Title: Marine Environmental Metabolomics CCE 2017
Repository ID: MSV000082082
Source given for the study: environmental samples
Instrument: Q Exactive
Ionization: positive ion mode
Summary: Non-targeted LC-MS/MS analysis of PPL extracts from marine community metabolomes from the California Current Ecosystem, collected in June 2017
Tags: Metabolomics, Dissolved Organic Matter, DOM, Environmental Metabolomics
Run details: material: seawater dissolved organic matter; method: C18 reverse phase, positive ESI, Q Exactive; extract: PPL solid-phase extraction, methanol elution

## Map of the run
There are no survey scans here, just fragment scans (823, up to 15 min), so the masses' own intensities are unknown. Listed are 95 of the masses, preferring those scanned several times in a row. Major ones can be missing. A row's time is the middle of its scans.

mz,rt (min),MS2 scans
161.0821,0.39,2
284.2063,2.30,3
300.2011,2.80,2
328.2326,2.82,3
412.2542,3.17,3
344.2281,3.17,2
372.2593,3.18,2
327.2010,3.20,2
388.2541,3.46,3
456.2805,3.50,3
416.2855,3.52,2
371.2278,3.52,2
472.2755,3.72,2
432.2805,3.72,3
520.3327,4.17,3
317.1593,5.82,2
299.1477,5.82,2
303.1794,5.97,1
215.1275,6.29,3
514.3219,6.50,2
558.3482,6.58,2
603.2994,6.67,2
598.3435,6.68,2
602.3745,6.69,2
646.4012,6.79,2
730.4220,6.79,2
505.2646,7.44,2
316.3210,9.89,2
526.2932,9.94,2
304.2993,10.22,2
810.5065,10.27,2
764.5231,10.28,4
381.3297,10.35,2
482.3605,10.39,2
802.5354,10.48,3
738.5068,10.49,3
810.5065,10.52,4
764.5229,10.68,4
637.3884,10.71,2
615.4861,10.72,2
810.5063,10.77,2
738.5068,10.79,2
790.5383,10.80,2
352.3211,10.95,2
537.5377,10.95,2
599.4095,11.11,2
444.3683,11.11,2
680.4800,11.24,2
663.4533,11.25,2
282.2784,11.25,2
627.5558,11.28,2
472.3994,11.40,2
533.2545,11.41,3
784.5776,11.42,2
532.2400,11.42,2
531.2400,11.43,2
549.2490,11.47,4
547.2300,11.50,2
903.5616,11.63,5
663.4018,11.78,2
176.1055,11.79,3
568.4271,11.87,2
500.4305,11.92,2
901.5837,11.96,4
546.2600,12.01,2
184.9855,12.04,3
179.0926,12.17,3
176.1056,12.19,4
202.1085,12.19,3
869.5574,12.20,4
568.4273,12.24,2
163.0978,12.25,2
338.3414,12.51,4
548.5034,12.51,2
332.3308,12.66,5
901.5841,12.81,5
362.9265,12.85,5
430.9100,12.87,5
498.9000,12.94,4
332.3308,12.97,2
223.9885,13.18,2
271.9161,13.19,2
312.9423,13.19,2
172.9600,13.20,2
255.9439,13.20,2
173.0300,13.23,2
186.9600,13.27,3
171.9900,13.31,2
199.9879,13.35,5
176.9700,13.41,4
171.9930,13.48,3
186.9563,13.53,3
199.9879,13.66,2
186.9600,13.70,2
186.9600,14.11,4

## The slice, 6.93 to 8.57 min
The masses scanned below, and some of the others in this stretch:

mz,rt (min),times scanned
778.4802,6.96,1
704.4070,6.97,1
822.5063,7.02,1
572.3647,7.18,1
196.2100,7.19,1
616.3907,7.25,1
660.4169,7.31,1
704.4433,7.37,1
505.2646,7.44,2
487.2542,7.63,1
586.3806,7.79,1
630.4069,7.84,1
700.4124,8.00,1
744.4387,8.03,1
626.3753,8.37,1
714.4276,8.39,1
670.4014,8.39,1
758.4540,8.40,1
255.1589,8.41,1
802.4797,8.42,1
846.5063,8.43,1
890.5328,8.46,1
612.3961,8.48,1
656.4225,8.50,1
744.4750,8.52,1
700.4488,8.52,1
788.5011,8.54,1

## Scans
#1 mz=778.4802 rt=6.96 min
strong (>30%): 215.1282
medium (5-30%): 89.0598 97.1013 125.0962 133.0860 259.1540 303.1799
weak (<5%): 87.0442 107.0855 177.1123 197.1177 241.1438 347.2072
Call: Likely formula C35H68O17 ([M+NH4]+, ion C35H72NO17+).
Peaks: 87.0442 C4H7O2+; 89.0598 C4H9O2+; 97.1013 C7H13+; 125.0962 C8H13O+; 133.0860 C6H13O3+; 215.1282 C11H19O4+; 259.1540 C13H23O5+; 303.1799 C15H27O6+; 347.2072 C17H31O7+
Chance of each structure for C35H68O17 [M+NH4]+: O=C(O)CCCCCCCC(=O)OCCOCCOCCOCCOCCOCCOCCOCCOCCOCCOCCOCCOCCO (in silico): 0.22; none of these: 0.78

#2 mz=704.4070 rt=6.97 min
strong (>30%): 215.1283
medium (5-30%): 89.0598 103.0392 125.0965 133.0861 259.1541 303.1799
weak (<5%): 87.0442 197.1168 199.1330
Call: Likely formula C31H58O16 ([M+NH4]+, ion C31H62NO16+). Likely class: Carboxylic acids and derivatives.
Peaks: 87.0442 C4H7O2+; 89.0598 C4H9O2+; 103.0392 C4H7O3+; 125.0965 C8H13O+; 133.0861 C6H13O3+; 215.1283 C11H19O4+; 259.1541 C13H23O5+; 303.1799 C15H27O6+
Chance of each structure for C31H58O16 [M+NH4]+: O=C(O)CCCCCCCC(=O)OCCOCCOCCOCCOCCOCCOCCOCCOCCOCCOCC(=O)O (in silico): 0.22; none of these: 0.78

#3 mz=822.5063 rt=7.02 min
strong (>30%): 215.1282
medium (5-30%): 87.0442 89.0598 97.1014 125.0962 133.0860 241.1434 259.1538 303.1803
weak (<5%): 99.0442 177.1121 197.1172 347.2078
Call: Likely formula C37H72O18 ([M+NH4]+, ion C37H76NO18+).
Peaks: 87.0442 C4H7O2+; 89.0598 C4H9O2+; 97.1014 C7H13+; 125.0962 C8H13O+; 133.0860 C6H13O3+; 177.1121 C8H17O4+; 215.1282 C11H19O4+; 241.1434 C13H21O4+; 259.1538 C13H23O5+; 303.1803 C15H27O6+
Chance of each structure for C37H72O18 [M+NH4]+: O=C(O)CCCCCCCC(=O)OCCOCCOCCOCCOCCOCCOCCOCCOCCOCCOCCOCCOCCOCCO (in silico): 0.17; none of these: 0.83

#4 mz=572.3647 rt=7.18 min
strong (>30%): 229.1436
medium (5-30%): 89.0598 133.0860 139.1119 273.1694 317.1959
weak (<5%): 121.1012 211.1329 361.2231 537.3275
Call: [M+NH4]+ of C26H50O12; best candidate, uncertain: O=C(CCCCCCCCC(=O)OCCOCCOCCOCCO)OCCOCCOCCOCCO.
Peaks: 89.0598 C4H9O2+; 121.1012 C9H13+; 133.0860 C6H13O3+; 139.1119 C9H15O+; 229.1436 C12H21O4+; 273.1694 C14H25O5+; 537.3275 C26H49O11+ (H2O + NH3 lost)
Chance of each structure for C26H50O12 [M+NH4]+: O=C(CCCCCCCCC(=O)OCCOCCOCCOCCO)OCCOCCOCCOCCO: 0.67; none of these: 0.33

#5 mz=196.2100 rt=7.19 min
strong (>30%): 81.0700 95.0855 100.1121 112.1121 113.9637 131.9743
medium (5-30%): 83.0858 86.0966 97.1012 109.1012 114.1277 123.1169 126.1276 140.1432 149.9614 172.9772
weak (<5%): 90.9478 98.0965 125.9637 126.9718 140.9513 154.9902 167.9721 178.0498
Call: Unassigned.

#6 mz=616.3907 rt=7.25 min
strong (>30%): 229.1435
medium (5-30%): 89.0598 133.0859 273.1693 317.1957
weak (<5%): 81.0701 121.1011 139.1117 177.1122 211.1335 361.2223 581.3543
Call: Likely formula C28H54O13 ([M+NH4]+, ion C28H58NO13+).
Peaks: 89.0598 C4H9O2+; 121.1011 C9H13+; 133.0859 C6H13O3+; 139.1117 C9H15O+; 229.1435 C12H21O4+; 273.1693 C14H25O5+; 317.1957 C16H29O6+
Chance of each structure for C28H54O13 [M+NH4]+: O=C(CCCCCCCCC(=O)OCCOCCOCCOCCOCCO)OCCOCCOCCOCCO (in silico): 0.09; O=C(O)CCCCCCCCC(=O)OCCOCCOCCOCCOCCOCCOCCOCCOCCO (in silico): 0.07; none of these: 0.84

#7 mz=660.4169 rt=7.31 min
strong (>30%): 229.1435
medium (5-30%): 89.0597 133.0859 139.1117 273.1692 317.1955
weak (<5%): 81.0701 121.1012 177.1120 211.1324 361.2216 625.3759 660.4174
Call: Likely formula C30H58O14 ([M+NH4]+, ion C30H62NO14+).
Peaks: 89.0597 C4H9O2+; 121.1012 C9H13+; 133.0859 C6H13O3+; 139.1117 C9H15O+; 229.1435 C12H21O4+; 273.1692 C14H25O5+; 317.1955 C16H29O6+; 660.4174 C30H62NO14+ precursor
Chance of each structure for C30H58O14 [M+NH4]+: O=C(CCCCCCCCC(=O)OCCOCCOCCOCCOCCO)OCCOCCOCCOCCOCCO (in silico): 0.11; O=C(O)CCCCCCCCC(=O)OCCOCCOCCOCCOCCOCCOCCOCCOCCOCCO (in silico): 0.05; none of these: 0.84

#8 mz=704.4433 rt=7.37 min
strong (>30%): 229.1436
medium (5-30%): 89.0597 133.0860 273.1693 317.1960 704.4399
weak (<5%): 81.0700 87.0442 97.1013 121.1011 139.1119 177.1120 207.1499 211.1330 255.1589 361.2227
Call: Likely formula C32H62O15 ([M+NH4]+, ion C32H66NO15+).
Peaks: 89.0597 C4H9O2+; 121.1011 C9H13+; 133.0860 C6H13O3+; 139.1119 C9H15O+; 229.1436 C12H21O4+; 273.1693 C14H25O5+; 317.1960 C16H29O6+; 704.4399 C32H66NO15+ precursor
Chance of each structure for C32H62O15 [M+NH4]+: O=C(O)CCCCCCCCC(=O)OCCOCCOCCOCCOCCOCCOCCOCCOCCOCCOCCO (in silico): 0.12; O=C(CCCCCCCCC(=O)OCCOCCOCCOCCOCCOCCO)OCCOCCOCCOCCOCCO (in silico): 0.04; none of these: 0.84

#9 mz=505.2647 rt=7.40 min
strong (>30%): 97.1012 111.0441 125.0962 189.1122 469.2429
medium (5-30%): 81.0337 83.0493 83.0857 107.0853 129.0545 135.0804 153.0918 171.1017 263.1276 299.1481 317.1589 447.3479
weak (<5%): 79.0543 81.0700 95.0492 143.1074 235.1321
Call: The ion is C24H41O11+.
Peaks: 81.0337 C5H5O+; 81.0700 C6H9+; 83.0493 C5H7O+; 83.0857 C6H11+; 97.1012 C7H13+; 107.0853 C8H11+; 111.0441 C6H7O2+; 125.0962 C8H13O+; 129.0545 C6H9O3+; 135.0804 C9H11O+; 143.1074 C8H15O2+; 153.0918 C9H13O2+; 171.1017 C9H15O3+; 189.1122 C9H17O4+; 263.1276 C15H19O4+; 299.1481 C15H23O6+; 317.1589 C15H25O7+; 469.2429 C24H37O9+ (2 H2O lost)

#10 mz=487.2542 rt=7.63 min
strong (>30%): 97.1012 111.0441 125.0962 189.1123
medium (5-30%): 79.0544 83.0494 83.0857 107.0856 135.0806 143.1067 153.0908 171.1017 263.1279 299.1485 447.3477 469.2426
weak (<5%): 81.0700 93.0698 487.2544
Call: Tentative composition C24H39O10+.
Peaks: 79.0544 C6H7+; 81.0700 C6H9+; 83.0494 C5H7O+; 83.0857 C6H11+; 97.1012 C7H13+; 107.0856 C8H11+; 111.0441 C6H7O2+; 125.0962 C8H13O+; 135.0806 C9H11O+; 143.1067 C8H15O2+; 153.0908 C9H13O2+; 171.1017 C9H15O3+; 189.1123 C9H17O4+; 263.1279 C15H19O4+; 299.1485 C15H23O6+; 469.2426 C24H37O9+ (H2O lost); 487.2544 C24H39O10+ precursor

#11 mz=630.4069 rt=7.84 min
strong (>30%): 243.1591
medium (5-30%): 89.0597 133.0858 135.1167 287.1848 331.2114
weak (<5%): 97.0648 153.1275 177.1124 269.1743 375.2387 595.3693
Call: Likely formula C29H56O13 ([M+NH4]+, ion C29H60NO13+).
Peaks: 89.0597 C4H9O2+; 133.0858 C6H13O3+; 135.1167 C10H15+; 243.1591 C13H23O4+; 287.1848 C15H27O5+; 331.2114 C17H31O6+
Chance of each structure for C29H56O13 [M+NH4]+: O=C(O)CCCCCCCCCC(=O)OCCOCCOCCOCCOCCOCCOCCOCCOCCO (in silico): 0.09; O=C(CCCCCCCCCC(=O)OCCOCCOCCOCCOCCO)OCCOCCOCCOCCO (in silico): 0.03; none of these: 0.88

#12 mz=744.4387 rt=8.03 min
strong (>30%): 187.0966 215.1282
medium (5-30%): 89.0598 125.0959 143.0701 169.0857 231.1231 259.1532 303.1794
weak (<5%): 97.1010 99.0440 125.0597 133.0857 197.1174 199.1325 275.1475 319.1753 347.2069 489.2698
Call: Tentatively O=C(CCCCCCC(=O)OCCOCCOCCOC(=O)CCCCCCC(=O)OCCOCCOCCO)OCCOCCOCCO or a related isomer (C34H62O16, [M+NH4]+).
Peaks: 89.0598 C4H9O2+; 97.1010 C7H13+; 125.0959 C8H13O+; 143.0701 C7H11O3+; 169.0857 C9H13O3+; 187.0966 C9H15O4+; 215.1282 C11H19O4+; 231.1231 C11H19O5+; 259.1532 C13H23O5+; 303.1794 C15H27O6+

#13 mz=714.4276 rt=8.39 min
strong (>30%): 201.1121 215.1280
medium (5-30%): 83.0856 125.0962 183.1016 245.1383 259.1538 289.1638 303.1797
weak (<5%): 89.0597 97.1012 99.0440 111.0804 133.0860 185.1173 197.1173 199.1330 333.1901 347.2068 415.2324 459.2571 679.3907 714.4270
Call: Likely formula C33H60O15 ([M+NH4]+, ion C33H64NO15+). Likely class: Carboxylic acids and derivatives.
Peaks: 83.0856 C6H11+; 89.0597 C4H9O2+; 97.1012 C7H13+; 99.0440 C5H7O2+; 125.0962 C8H13O+; 183.1016 C10H15O3+; 197.1173 C11H17O3+; 201.1121 C10H17O4+; 215.1280 C11H19O4+; 245.1383 C12H21O5+; 259.1538 C13H23O5+; 289.1638 C14H25O6+; 303.1797 C15H27O6+; 714.4270 C33H64NO15+ precursor
Chance of each structure for C33H60O15 [M+NH4]+: O=C(O)CCCCCCCC(=O)OCCOCCOCCOCCOCCOCCOCCOCCOC(=O)CCCCCCC(=O)O (in silico): 0.17; none of these: 0.83

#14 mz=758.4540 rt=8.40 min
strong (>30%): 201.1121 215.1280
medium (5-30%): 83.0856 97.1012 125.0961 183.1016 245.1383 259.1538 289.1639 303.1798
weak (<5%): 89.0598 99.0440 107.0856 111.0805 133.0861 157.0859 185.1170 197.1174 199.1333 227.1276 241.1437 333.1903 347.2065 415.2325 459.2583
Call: Likely formula C35H64O16 ([M+NH4]+, ion C35H68NO16+). Likely class: Carboxylic acids and derivatives.
Peaks: 83.0856 C6H11+; 89.0598 C4H9O2+; 97.1012 C7H13+; 99.0440 C5H7O2+; 125.0961 C8H13O+; 183.1016 C10H15O3+; 197.1174 C11H17O3+; 201.1121 C10H17O4+; 215.1280 C11H19O4+; 245.1383 C12H21O5+; 259.1538 C13H23O5+; 289.1639 C14H25O6+; 303.1798 C15H27O6+
Chance of each structure for C35H64O16 [M+NH4]+: O=C(O)CCCCCCCC(=O)OCCOCCOCCOCCOCCOCCOCCOCCOCCOC(=O)CCCCCCC(=O)O (in silico): 0.15; none of these: 0.85

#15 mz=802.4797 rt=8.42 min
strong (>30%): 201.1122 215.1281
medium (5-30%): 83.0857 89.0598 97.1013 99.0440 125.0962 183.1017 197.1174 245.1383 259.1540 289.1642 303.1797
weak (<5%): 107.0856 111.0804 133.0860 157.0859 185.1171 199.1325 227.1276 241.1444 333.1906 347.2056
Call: Likely formula C37H68O17 ([M+NH4]+, ion C37H72NO17+). Likely class: Carboxylic acids and derivatives.
Peaks: 83.0857 C6H11+; 89.0598 C4H9O2+; 97.1013 C7H13+; 99.0440 C5H7O2+; 111.0804 C7H11O+; 125.0962 C8H13O+; 183.1017 C10H15O3+; 197.1174 C11H17O3+; 201.1122 C10H17O4+; 215.1281 C11H19O4+; 245.1383 C12H21O5+; 259.1540 C13H23O5+; 289.1642 C14H25O6+; 303.1797 C15H27O6+
Chance of each structure for C37H68O17 [M+NH4]+: O=C(O)CCCCCCCC(=O)OCCOCCOCCOCCOCCOCCOCCOCCOCCOCCOC(=O)CCCCCCC(=O)O (in silico): 0.20; none of these: 0.80

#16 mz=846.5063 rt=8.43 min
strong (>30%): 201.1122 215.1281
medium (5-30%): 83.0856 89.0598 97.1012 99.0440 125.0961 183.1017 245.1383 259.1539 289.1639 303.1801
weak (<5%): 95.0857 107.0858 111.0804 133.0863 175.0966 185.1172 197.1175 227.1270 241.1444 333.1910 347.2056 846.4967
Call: Likely formula C39H72O18 ([M+NH4]+, ion C39H76NO18+).
Peaks: 83.0856 C6H11+; 89.0598 C4H9O2+; 97.1012 C7H13+; 99.0440 C5H7O2+; 111.0804 C7H11O+; 125.0961 C8H13O+; 183.1017 C10H15O3+; 197.1175 C11H17O3+; 201.1122 C10H17O4+; 215.1281 C11H19O4+; 245.1383 C12H21O5+; 259.1539 C13H23O5+; 289.1639 C14H25O6+; 303.1801 C15H27O6+; 333.1910 C16H29O7+; 347.2056 C17H31O7+; 846.4967 C39H76NO18+ precursor
Chance of each structure for C39H72O18 [M+NH4]+: O=C(O)CCCCCCCC(=O)OCCOCCOCCOCCOCCOCCOCCOCCOCCOCCOCCOC(=O)CCCCCCC(=O)O (in silico): 0.22; none of these: 0.78

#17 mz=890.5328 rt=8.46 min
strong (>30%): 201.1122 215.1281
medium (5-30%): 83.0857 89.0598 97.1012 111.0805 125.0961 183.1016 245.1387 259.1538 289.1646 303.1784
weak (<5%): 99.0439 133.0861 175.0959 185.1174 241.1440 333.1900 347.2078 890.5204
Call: Tentative composition C41H80NO19+.
Peaks: 83.0857 C6H11+; 89.0598 C4H9O2+; 97.1012 C7H13+; 99.0439 C5H7O2+; 111.0805 C7H11O+; 125.0961 C8H13O+; 183.1016 C10H15O3+; 201.1122 C10H17O4+; 215.1281 C11H19O4+; 245.1387 C12H21O5+; 259.1538 C13H23O5+; 289.1646 C14H25O6+; 347.2078 C17H31O7+
Chance of each structure for C41H76O19 [M+NH4]+: O=C(O)CCCCCCCC(=O)OCCOCCOCCOCCOCCOCCOCCOCCOCCOCCOCCOCCOC(=O)CCCCCCC(=O)O (in silico): 0.13; none of these: 0.87

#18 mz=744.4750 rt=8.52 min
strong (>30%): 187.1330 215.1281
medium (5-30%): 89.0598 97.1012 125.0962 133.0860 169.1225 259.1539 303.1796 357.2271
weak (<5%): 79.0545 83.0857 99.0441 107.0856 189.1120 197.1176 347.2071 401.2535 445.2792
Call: Formula candidates: C35H70NO15+, score 0.54. Top candidate: [M+NH4]+ of C35H66O15. Assuming C35H70NO15+: assigned product ions: 357.2271 C19H33O6+, 303.1796 C15H27O6+, 259.1539 C13H23O5+, 215.1281 C11H19O4+, 187.1330 C10H19O3+, 169.1225 C10H17O2+, 133.0860 C6H13O3+, 125.0962 C8H13O+, 99.0441 C5H7O2+, 97.1012 C7H13+, 89.0598 C4H9O2+.

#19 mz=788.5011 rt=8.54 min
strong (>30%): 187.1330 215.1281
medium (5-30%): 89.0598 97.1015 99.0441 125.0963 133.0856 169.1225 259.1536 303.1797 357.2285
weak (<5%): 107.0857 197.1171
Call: Fragments with one fitting formula: 169.1225 C10H17O2+, 133.0856 C6H13O3+, 125.0963 C8H13O+, 99.0441 C5H7O2+, 97.1015 C7H13+, 89.0598 C4H9O2+. Often a marker: 89.0598 (polyethylene glycol unit); isomers are possible.

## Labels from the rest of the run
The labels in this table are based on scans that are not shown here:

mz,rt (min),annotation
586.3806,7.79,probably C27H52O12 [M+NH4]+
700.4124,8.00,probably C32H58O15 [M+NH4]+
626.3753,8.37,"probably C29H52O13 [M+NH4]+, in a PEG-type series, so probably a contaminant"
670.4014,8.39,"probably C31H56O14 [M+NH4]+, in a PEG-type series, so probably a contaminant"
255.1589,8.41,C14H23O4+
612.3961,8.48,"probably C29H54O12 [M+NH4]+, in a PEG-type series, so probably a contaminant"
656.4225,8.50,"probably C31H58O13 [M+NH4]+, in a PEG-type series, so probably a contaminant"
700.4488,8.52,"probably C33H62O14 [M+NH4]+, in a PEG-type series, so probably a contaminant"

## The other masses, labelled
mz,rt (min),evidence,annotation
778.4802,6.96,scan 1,"probably C35H68O17 [M+NH4]+, in a PEG-type series, so probably a contaminant"
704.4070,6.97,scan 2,probably C31H58O16 [M+NH4]+
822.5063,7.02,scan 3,"probably C37H72O18 [M+NH4]+, in a PEG-type series, so probably a contaminant"
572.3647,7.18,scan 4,"tentatively O=C(CCCCCCCCC(=O)OCCOCCOCCOCCO)OCCOCCOCCOCCO, C26H50O12 [M+NH4]+, usually a lab contaminant"
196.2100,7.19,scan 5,unlabelled
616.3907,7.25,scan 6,probably C28H54O13 [M+NH4]+
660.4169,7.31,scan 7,probably C30H58O14 [M+NH4]+
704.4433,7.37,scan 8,probably C32H62O15 [M+NH4]+
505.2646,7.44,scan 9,C24H41O11+
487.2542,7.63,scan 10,tentatively C24H39O10+
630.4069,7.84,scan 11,probably C29H56O13 [M+NH4]+
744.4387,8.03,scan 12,"tentatively O=C(CCCCCCC(=O)OCCOCCOCCOC(=O)CCCCCCC(=O)OCCOCCOCCO)OCCOCCOCCO or an isomer, C34H62O16 [M+NH4]+, usually a lab contaminant"
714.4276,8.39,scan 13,"probably C33H60O15 [M+NH4]+, in a PEG-type series, so probably a contaminant"
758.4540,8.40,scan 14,"probably C35H64O16 [M+NH4]+, in a PEG-type series, so probably a contaminant"
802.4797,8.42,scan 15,"probably C37H68O17 [M+NH4]+, in a PEG-type series, so probably a contaminant"
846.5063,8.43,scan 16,"probably C39H72O18 [M+NH4]+, in a PEG-type series, so probably a contaminant"
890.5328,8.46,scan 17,"tentatively C41H80NO19+, in a PEG-type series, so probably a contaminant"
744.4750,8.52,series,"probably an ethoxylated polymer, in a series 44.026 Da apart in neutral mass"
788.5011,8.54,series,"probably an ethoxylated polymer, in a series 44.026 Da apart in neutral mass"